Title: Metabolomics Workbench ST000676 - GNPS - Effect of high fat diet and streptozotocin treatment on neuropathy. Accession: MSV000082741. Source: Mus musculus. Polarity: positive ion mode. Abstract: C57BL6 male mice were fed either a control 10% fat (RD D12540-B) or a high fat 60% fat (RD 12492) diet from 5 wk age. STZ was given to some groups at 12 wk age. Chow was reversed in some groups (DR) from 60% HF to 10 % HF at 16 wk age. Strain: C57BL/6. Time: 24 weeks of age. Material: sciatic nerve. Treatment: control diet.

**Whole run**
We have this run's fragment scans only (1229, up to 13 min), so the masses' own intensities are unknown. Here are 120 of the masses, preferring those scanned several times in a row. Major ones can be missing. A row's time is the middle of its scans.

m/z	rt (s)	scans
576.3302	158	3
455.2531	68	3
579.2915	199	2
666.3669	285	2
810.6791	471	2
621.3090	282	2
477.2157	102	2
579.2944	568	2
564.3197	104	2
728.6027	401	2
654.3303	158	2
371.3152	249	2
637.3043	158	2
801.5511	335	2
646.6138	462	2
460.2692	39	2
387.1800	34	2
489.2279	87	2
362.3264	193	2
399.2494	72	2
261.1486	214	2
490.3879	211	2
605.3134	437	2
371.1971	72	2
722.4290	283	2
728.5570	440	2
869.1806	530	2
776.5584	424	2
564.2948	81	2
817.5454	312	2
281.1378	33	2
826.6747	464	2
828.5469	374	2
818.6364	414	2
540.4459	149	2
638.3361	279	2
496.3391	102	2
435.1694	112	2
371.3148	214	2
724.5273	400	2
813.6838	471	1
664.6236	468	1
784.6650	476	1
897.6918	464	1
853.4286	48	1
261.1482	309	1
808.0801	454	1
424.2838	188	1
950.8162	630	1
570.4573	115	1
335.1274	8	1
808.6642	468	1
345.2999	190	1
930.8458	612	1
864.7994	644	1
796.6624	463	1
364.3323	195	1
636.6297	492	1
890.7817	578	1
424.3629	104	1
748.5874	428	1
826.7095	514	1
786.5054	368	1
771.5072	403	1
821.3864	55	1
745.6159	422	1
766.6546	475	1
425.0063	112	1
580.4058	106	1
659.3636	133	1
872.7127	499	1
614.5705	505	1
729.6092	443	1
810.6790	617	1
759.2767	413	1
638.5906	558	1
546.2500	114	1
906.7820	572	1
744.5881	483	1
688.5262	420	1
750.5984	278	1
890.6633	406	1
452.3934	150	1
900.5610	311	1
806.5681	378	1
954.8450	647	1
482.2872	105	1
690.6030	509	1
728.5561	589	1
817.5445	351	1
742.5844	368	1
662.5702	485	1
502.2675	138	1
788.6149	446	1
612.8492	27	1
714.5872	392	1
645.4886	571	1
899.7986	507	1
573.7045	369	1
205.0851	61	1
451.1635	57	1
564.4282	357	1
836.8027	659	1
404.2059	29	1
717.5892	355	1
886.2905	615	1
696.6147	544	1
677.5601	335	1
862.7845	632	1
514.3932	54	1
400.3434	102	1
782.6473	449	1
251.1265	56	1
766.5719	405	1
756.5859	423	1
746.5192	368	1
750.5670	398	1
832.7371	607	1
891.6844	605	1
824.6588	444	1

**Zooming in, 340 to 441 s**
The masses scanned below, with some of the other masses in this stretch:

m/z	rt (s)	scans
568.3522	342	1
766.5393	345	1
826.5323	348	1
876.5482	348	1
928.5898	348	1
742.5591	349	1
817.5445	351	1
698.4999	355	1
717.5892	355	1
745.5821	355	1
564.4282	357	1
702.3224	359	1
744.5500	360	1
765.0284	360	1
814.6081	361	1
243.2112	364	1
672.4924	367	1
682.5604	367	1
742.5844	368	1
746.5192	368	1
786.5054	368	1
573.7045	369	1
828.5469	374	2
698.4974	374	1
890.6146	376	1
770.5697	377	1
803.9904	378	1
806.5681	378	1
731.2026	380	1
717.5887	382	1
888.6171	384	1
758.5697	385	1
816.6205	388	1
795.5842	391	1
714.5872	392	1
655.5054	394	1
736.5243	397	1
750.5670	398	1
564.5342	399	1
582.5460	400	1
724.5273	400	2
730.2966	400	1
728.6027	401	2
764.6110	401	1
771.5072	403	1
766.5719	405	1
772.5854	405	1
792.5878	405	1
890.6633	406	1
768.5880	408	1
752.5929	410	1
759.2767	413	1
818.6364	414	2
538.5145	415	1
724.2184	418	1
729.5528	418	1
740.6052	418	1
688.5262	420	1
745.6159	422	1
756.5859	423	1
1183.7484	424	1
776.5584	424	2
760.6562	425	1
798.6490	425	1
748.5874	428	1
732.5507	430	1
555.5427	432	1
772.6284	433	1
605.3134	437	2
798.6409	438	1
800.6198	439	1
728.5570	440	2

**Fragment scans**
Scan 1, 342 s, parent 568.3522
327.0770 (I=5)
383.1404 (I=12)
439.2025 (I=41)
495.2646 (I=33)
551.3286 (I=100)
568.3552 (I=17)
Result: Likely formula C34H47O4P ([M+NH4]+, ion C34H51NO4P+). Confidence 0.90.
Ranked candidates for C34H47O4P [M+NH4]+: bis(2,4-ditert-butylphenyl) phenyl phosphate, CC(C)(C)c1ccc(OP(=O)(Oc2ccccc2)Oc2ccc(C(C)(C)C)cc2C(C)(C)C)c(C(C)(C)C)c1 22% | CC(C)(C)c1ccc(OP(=O)(Oc2ccc(C(C)(C)C)cc2)Oc2ccc(C(C)(C)C)cc2C(C)(C)C)cc1 (in silico) 12% | something else 66%
Assigned peaks: 327.0770: C18H16O4P+ | 383.1404: C22H24O4P+ loss of C12H27N | 439.2025: C26H32O4P+ loss of C8H19N | 495.2646: C30H40O4P+ loss of C4H11N | 551.3286: C34H48O4P+ loss of NH3 | 568.3552: C34H51NO4P+ precursor

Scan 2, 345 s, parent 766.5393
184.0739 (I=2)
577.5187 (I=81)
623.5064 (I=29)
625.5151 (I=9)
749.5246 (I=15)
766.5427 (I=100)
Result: Best ion formula, uncertain: C43H77NO8P+. Confidence 0.65.
Assigned peaks: 577.5187: C37H69O4+ loss of C6H8NO4P | 623.5064: C41H67O4+ | 766.5427: C43H77NO8P+ precursor

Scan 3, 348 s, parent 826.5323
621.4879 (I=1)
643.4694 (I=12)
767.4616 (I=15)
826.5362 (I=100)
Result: Likely formula C46H78NO8P ([M+Na]+, ion C46H78NNaO8P+). Confidence 0.82. Likely class: Glycerophospholipids.
Assigned peaks: 767.4616: C43H69NaO8P+ loss of C3H9N | 826.5362: C46H78NNaO8P+ precursor

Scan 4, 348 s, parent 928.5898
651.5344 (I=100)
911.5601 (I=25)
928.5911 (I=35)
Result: A weak lead: PI 40:6, C49H83O13P, [M+NH4]+. Confidence 0.58.
Assigned peaks: 911.5601: C49H84O13P+ loss of NH3 | 928.5911: C49H87NO13P+ precursor

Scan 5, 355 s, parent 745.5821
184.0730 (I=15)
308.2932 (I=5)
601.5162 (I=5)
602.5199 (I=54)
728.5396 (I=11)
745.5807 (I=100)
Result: A weak lead: SM 36:2;O3, C41H82N2O7P, [M]+. Confidence 0.62.
Assigned peaks: 184.0730: C5H15NO4P+ | 308.2932: C20H38NO+ | 745.5807: C41H82N2O7P+ precursor

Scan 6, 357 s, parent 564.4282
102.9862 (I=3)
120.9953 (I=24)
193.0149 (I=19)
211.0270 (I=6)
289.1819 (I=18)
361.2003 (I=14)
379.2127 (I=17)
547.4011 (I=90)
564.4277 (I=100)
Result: Tentatively Propanoic acid, 3,3'-sulfonylbis-, didodecyl ester, CCCCCCCCCCCCOC(=O)CCS(=O)(=O)CCC(=O)OCCCCCCCCCCCC or a related isomer (C30H58O6S, [M+NH4]+). Confidence 0.61.
Assigned peaks: 120.9953: C3H5O3S+ | 193.0149: C6H9O5S+ | 211.0270: C6H11O6S+ | 289.1819: C15H29O3S+ | 379.2127: C18H35O6S+ loss of C12H27N | 547.4011: C30H59O6S+ loss of NH3 | 564.4277: C30H62NO6S+ precursor

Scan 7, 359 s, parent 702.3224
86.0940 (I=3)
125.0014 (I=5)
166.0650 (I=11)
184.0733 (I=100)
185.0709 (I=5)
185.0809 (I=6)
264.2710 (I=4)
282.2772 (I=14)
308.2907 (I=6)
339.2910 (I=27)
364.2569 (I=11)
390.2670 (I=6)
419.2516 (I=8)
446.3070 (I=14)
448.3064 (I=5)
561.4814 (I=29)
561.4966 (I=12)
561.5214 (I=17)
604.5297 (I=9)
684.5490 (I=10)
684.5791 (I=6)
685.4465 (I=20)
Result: Candidate ion formulas, none certain: C31H54NNaO13P+ 0.16.

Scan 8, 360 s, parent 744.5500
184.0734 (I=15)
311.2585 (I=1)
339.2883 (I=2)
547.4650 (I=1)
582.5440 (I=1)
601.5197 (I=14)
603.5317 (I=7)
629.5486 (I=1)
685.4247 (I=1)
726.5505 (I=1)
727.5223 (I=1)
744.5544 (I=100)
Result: Best ion formula, uncertain: C41H79NO8P+. Confidence 0.77. Likely class: Glycerophospholipids.
Assigned peaks: 184.0734: C5H15NO4P+ | 339.2883: C21H39O3+ | 582.5440: C36H72NO4+ loss of C5H7O4P | 601.5197: C39H69O4+ | 603.5317: C39H71O4+ loss of C2H8NO4P | 727.5223: C41H76O8P+ loss of NH3 | 744.5544: C41H79NO8P+ precursor

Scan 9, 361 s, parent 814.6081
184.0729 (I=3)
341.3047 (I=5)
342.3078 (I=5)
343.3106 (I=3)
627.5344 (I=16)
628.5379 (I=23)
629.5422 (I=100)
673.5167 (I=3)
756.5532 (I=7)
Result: Best ion formula, uncertain: C47H86NNaO6P+. This ion alone may not settle the call. Confidence 0.67.
Assigned peaks: 341.3047: C21H41O3+

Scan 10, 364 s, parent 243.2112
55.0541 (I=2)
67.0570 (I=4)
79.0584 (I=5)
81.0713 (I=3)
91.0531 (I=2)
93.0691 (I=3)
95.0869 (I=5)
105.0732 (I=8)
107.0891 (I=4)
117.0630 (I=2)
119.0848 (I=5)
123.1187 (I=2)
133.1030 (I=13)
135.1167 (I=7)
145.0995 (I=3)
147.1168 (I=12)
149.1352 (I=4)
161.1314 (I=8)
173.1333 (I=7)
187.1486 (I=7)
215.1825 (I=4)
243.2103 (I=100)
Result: Best ion formula, uncertain: C18H27+.

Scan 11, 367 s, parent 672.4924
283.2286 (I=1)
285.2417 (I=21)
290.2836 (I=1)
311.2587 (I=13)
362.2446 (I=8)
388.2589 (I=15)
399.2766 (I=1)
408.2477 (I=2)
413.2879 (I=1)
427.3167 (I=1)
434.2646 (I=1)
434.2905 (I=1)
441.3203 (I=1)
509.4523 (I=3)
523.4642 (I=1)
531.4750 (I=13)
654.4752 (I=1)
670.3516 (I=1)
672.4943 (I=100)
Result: A weak lead: PE O-32:3, C37H70NO7P, [M+H]+. Confidence 0.65.
Assigned peaks: 285.2417: C17H33O3+ | 290.2836: C20H36N+ | 311.2587: C19H35O3+ | 362.2446: C18H37NO4P+ | 388.2589: C20H39NO4P+ | 408.2477: C19H39NO6P+ | 434.2646: C21H41NO6P+ | 509.4523: C32H61O4+ loss of C5H10NO3P | 531.4750: C35H63O3+ loss of C2H8NO4P | 672.4943: C37H71NO7P+ precursor

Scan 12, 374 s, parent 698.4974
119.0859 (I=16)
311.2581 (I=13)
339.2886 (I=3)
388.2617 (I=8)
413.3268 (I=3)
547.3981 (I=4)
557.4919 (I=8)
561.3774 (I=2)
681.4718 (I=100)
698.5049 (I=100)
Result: Candidate ion formulas, none certain: C42H68NO7+ 0.72; C40H69NNaO7+ 0.09; C37H68N3O9+ 0.08. Under C42H68NO7+: peaks explained: 681.4718 C42H65O7+, 557.4919 C37H65O3+, 547.3981 C33H55O6+, 311.2581 C19H35O3+, 119.0859 C9H11+. Losses from the precursor: NH3 to 681.4718.

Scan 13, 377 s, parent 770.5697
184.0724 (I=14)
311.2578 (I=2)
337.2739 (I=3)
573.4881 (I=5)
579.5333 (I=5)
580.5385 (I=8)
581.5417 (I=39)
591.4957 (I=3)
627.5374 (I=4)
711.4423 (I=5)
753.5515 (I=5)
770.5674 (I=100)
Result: Best ion formula, uncertain: C43H81NO8P+.
Assigned peaks: 184.0724: C5H15NO4P+ | 311.2578: C19H35O3+ | 337.2739: C21H37O3+ | 573.4881: C37H65O4+ loss of C6H16NO4P | 579.5333: C37H71O4+ loss of C6H10NO4P | 591.4957: C37H67O5+ loss of C6H14NO3P | 627.5374: C41H71O4+ | 770.5674: C43H81NO8P+ precursor

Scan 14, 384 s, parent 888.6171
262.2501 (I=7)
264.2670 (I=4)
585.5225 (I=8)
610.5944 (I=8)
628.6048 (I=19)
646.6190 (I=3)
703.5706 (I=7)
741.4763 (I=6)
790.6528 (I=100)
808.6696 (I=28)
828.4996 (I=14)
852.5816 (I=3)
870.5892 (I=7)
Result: A weak lead: SHexCer 42:3;O2, C48H89NO11S, [M+H]+. Confidence 0.97.
Assigned peaks: 790.6528: C48H88NO7+ loss of H2O4S | 808.6696: C48H90NO8+ loss of SO3

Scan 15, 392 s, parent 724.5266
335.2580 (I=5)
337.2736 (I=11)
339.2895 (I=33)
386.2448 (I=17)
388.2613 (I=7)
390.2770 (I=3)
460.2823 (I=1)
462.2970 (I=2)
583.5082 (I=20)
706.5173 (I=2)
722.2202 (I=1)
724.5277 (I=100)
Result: A weak lead: PE O-36:5, C41H74NO7P, [M+H]+. Confidence 0.64.
Assigned peaks: 335.2580: C21H35O3+ | 337.2736: C21H37O3+ | 339.2895: C21H39O3+ | 460.2823: C23H43NO6P+ | 462.2970: C23H45NO6P+ | 583.5082: C39H67O3+ loss of C2H8NO4P | 706.5173: C41H73NO6P+ loss of H2O | 724.5277: C41H75NO7P+ precursor

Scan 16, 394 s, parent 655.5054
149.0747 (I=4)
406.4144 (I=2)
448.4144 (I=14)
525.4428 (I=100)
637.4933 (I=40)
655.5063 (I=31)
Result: Best ion formula, uncertain: C37H71N2O5S+. Confidence 0.53.
Assigned peaks: 149.0747: C5H13N2OS+ | 448.4144: C29H54NO2+ | 637.4933: C37H69N2O4S+ loss of H2O | 655.5063: C37H71N2O5S+ precursor

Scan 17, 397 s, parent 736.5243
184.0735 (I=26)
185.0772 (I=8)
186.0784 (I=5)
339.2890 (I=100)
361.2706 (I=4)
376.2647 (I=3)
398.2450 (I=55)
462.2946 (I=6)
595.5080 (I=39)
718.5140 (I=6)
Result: Best ion formula, uncertain: C42H75NO7P+. Confidence 0.78. Likely class: Glycerophospholipids.
Assigned peaks: 184.0735: C5H15NO4P+ | 339.2890: C21H39O3+ | 361.2706: C23H37O3+ | 462.2946: C23H45NO6P+ | 595.5080: C40H67O3+ loss of C2H8NO4P | 718.5140: C42H73NO6P+ loss of H2O

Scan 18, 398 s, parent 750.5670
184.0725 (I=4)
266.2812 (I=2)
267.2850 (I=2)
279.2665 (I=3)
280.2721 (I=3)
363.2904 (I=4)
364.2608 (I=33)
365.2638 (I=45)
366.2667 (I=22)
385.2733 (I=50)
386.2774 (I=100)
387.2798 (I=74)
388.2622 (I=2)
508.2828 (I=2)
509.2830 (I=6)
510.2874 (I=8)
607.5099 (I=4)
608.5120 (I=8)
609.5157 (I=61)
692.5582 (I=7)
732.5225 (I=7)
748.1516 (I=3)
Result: Best ion formula, uncertain: C40H81NO9P+. This scan alone may not settle the call.

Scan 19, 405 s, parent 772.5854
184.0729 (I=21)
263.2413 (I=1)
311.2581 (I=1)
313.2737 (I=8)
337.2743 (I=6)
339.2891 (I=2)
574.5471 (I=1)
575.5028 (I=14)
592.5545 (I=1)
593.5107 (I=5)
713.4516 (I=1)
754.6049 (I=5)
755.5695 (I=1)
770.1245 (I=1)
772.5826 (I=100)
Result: Best ion formula, uncertain: C43H83NO8P+. This scan alone may not settle the call. Confidence 0.69.
Assigned peaks: 184.0729: C5H15NO4P+ | 311.2581: C19H35O3+ | 313.2737: C19H37O3+ | 337.2743: C21H37O3+ | 339.2891: C21H39O3+ | 575.5028: C37H67O4+ loss of C6H16NO4P | 593.5107: C37H69O5+ loss of C6H14NO3P | 772.5826: C43H83NO8P+ precursor

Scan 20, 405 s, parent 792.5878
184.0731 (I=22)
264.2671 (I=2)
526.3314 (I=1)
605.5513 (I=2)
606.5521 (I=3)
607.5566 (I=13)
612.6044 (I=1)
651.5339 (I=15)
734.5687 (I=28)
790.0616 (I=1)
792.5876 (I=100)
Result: [M+H]+ of PC O-38:6, C46H82NO7P (rule-based lipid annotation).
Assigned peaks: 184.0731: C5H15NO4P+ | 264.2671: C18H34N+ | 605.5513: C39H73O4+ loss of C7H10NO3P | 792.5876: C46H83NO7P+ precursor

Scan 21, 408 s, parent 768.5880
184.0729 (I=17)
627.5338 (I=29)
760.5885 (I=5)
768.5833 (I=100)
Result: Likely formula C44H82NO7P ([M+H]+, ion C44H83NO7P+). Confidence 0.75.
Assigned peaks: 184.0729: C5H15NO4P+ | 627.5338: C41H71O4+ | 768.5833: C44H83NO7P+ precursor

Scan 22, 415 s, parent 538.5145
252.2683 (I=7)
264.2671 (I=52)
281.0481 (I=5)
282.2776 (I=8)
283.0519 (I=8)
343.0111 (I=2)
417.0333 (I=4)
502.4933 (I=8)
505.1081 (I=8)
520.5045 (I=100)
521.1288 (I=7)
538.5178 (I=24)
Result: [M+H]+ of C34H67NO3. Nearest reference: Cer 18:1;O2/16:0; the fit is partial. Double-bond positions are not determined. Compound class: ceramide.
Assigned peaks: 252.2683: C17H34N+ | 264.2671: C18H34N+ | 282.2776: C18H36NO+ | 520.5045: C34H66NO2+ loss of H2O | 538.5178: C34H68NO3+ precursor

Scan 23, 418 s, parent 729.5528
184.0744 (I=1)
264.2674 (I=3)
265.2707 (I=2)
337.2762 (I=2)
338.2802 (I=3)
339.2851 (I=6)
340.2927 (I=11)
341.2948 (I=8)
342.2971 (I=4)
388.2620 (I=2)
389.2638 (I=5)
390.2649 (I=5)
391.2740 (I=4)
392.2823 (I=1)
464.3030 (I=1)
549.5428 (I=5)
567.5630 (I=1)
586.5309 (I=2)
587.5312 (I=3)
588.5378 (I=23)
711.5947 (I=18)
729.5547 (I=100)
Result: The ion is C40H78N2O7P+. This ion alone may not settle the call. Confidence 0.94.
Assigned peaks: 264.2674: C18H34N+ | 338.2802: C17H41NO3P+ | 390.2649: C23H36NO4+ | 586.5309: C35H73NO3P+ loss of C5H5NO4 | 729.5547: C40H78N2O7P+ precursor

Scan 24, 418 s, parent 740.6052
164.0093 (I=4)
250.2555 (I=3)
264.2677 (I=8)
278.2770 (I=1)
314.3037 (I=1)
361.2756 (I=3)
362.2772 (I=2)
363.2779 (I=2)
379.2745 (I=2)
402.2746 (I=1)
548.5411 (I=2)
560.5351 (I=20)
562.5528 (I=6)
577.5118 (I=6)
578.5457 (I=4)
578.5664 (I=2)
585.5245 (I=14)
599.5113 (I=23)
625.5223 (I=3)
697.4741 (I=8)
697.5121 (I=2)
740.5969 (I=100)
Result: The fragments point to hexosylceramide: HexCer 18:1;O2/19:1, C43H81NO8, [M+H]+. Double-bond positions are not determined.
Assigned peaks: 264.2677: C18H34N+ | 314.3037: C19H40NO2+ | 548.5411: C36H70NO2+ loss of C7H12O6 | 560.5351: C41H68+• | 562.5528: C37H72NO2+ loss of C6H10O6 | 578.5457: C37H72NO3+ loss of C6H10O5 | 578.5664: C41H72N+ | 625.5223: C41H69O4+ | 740.5969: C43H82NO8+ precursor

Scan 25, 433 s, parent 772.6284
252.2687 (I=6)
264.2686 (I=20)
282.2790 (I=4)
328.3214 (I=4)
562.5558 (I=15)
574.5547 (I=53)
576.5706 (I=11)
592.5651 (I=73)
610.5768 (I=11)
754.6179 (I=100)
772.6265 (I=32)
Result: The ion is C44H86NO9+. Confidence 1.00. Likely class: Fatty Acyls.
Assigned peaks: 252.2687: C17H34N+ | 264.2686: C18H34N+ | 328.3214: C20H42NO2+ | 562.5558: C37H72NO2+ | 574.5547: C38H72NO2+ loss of C6H14O7 | 576.5706: C38H74NO2+ loss of C6H12O7 | 592.5651: C38H74NO3+ loss of C6H12O6 | 610.5768: C38H76NO4+ loss of C6H10O5 | 754.6179: C44H84NO8+ loss of H2O | 772.6265: C44H86NO9+ precursor

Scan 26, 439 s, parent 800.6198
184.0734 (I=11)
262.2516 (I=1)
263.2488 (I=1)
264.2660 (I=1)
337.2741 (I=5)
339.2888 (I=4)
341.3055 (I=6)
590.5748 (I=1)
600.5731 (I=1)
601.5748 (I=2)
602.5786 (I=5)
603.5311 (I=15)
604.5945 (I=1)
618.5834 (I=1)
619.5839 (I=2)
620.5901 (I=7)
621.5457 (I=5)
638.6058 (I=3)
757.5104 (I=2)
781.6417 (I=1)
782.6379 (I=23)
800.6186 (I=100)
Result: Level 3: MGDG 36:2 | C45H82O10 | [M+NH4]+.
Assigned peaks: 337.2741: C21H37O3+ | 339.2888: C21H39O3+ | 341.3055: C21H41O3+ | 602.5786: C44H74+• | 603.5311: C39H71O4+ loss of C6H15NO6 | 619.5839: C44H75O+ | 620.5901: C44H76O+• | 621.5457: C39H73O5+ loss of C6H13NO5 | 638.6058: C40H80NO4+ loss of C5H6O6 | 800.6186: C45H86NO10+ precursor

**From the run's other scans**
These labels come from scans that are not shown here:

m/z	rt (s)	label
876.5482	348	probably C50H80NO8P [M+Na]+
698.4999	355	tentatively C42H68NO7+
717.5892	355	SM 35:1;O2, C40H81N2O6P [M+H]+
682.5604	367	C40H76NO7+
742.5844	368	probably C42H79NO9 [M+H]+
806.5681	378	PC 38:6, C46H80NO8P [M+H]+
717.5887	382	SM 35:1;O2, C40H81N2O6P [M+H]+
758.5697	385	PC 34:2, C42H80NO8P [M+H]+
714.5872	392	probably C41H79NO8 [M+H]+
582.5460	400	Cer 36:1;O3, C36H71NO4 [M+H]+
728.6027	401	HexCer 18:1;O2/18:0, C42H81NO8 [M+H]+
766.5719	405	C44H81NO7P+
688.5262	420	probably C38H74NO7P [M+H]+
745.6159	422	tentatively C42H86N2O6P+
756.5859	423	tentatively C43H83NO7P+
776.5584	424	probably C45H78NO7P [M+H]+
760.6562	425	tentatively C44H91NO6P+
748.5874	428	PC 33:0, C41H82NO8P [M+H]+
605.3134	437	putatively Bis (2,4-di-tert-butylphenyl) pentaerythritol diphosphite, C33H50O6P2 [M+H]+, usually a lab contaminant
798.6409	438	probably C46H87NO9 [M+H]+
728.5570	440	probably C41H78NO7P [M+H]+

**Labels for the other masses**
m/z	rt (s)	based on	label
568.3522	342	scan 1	probably C34H47O4P [M+NH4]+
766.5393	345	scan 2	tentatively C43H77NO8P+
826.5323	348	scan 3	probably C46H78NO8P [M+Na]+
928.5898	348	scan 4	tentatively PI 40:6, C49H83O13P [M+NH4]+
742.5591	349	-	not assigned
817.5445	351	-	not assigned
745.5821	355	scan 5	tentatively SM 36:2;O3, C41H82N2O7P [M]+
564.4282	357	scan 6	tentatively Propanoic acid, 3,3'-sulfonylbis-, didodecyl ester or an isomer, C30H58O6S [M+NH4]+, usually a lab contaminant
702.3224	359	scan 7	not assigned
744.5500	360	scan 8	tentatively C41H79NO8P+
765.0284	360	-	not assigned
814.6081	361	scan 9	tentatively C47H86NNaO6P+
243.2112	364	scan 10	tentatively C18H27+
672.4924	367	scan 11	tentatively PE O-32:3, C37H70NO7P [M+H]+
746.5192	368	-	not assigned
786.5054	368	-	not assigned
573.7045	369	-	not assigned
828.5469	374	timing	probably [M+Na]+ of the molecule that gives 806.5681 (PC 38:6)
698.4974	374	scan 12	not assigned
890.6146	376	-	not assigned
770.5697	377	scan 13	tentatively C43H81NO8P+
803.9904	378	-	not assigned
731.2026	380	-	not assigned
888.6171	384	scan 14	tentatively SHexCer 42:3;O2, C48H89NO11S [M+H]+
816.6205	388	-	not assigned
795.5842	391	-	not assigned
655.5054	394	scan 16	tentatively C37H71N2O5S+
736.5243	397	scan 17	tentatively C42H75NO7P+
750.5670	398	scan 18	tentatively C40H81NO9P+
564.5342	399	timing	probably [M+H-H2O]+ of the molecule that gives 582.5460 (Cer 36:1;O3)
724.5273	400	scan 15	tentatively PE O-36:5, C41H74NO7P [M+H]+
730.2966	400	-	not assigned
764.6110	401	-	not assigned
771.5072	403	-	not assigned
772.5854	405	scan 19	tentatively C43H83NO8P+
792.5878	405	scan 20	PC O-38:6, C46H82NO7P [M+H]+
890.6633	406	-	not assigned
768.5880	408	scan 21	probably C44H82NO7P [M+H]+
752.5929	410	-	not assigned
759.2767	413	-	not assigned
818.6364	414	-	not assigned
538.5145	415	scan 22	tentatively Cer 18:1;O2/16:0 or an isomer, C34H67NO3 [M+H]+
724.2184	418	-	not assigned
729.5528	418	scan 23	probably C40H78N2O7P+
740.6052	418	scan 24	HexCer 18:1;O2/19:1, C43H81NO8 [M+H]+
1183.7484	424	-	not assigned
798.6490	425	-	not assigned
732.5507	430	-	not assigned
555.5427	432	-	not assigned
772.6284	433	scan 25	C44H86NO9+
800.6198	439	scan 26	MGDG 36:2, C45H82O10 [M+NH4]+

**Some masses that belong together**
- At 378 s, 2 masses probably come from one molecule, PC 38:6 (C46H80NO8P): 806.5681 [M+H]+ and 828.5469 [M+Na]+.
- At 400 s, 2 masses probably come from one molecule, Cer 36:1;O3 (C36H71NO4): 582.5460 [M+H]+ and 564.5342 [M+H-H2O]+.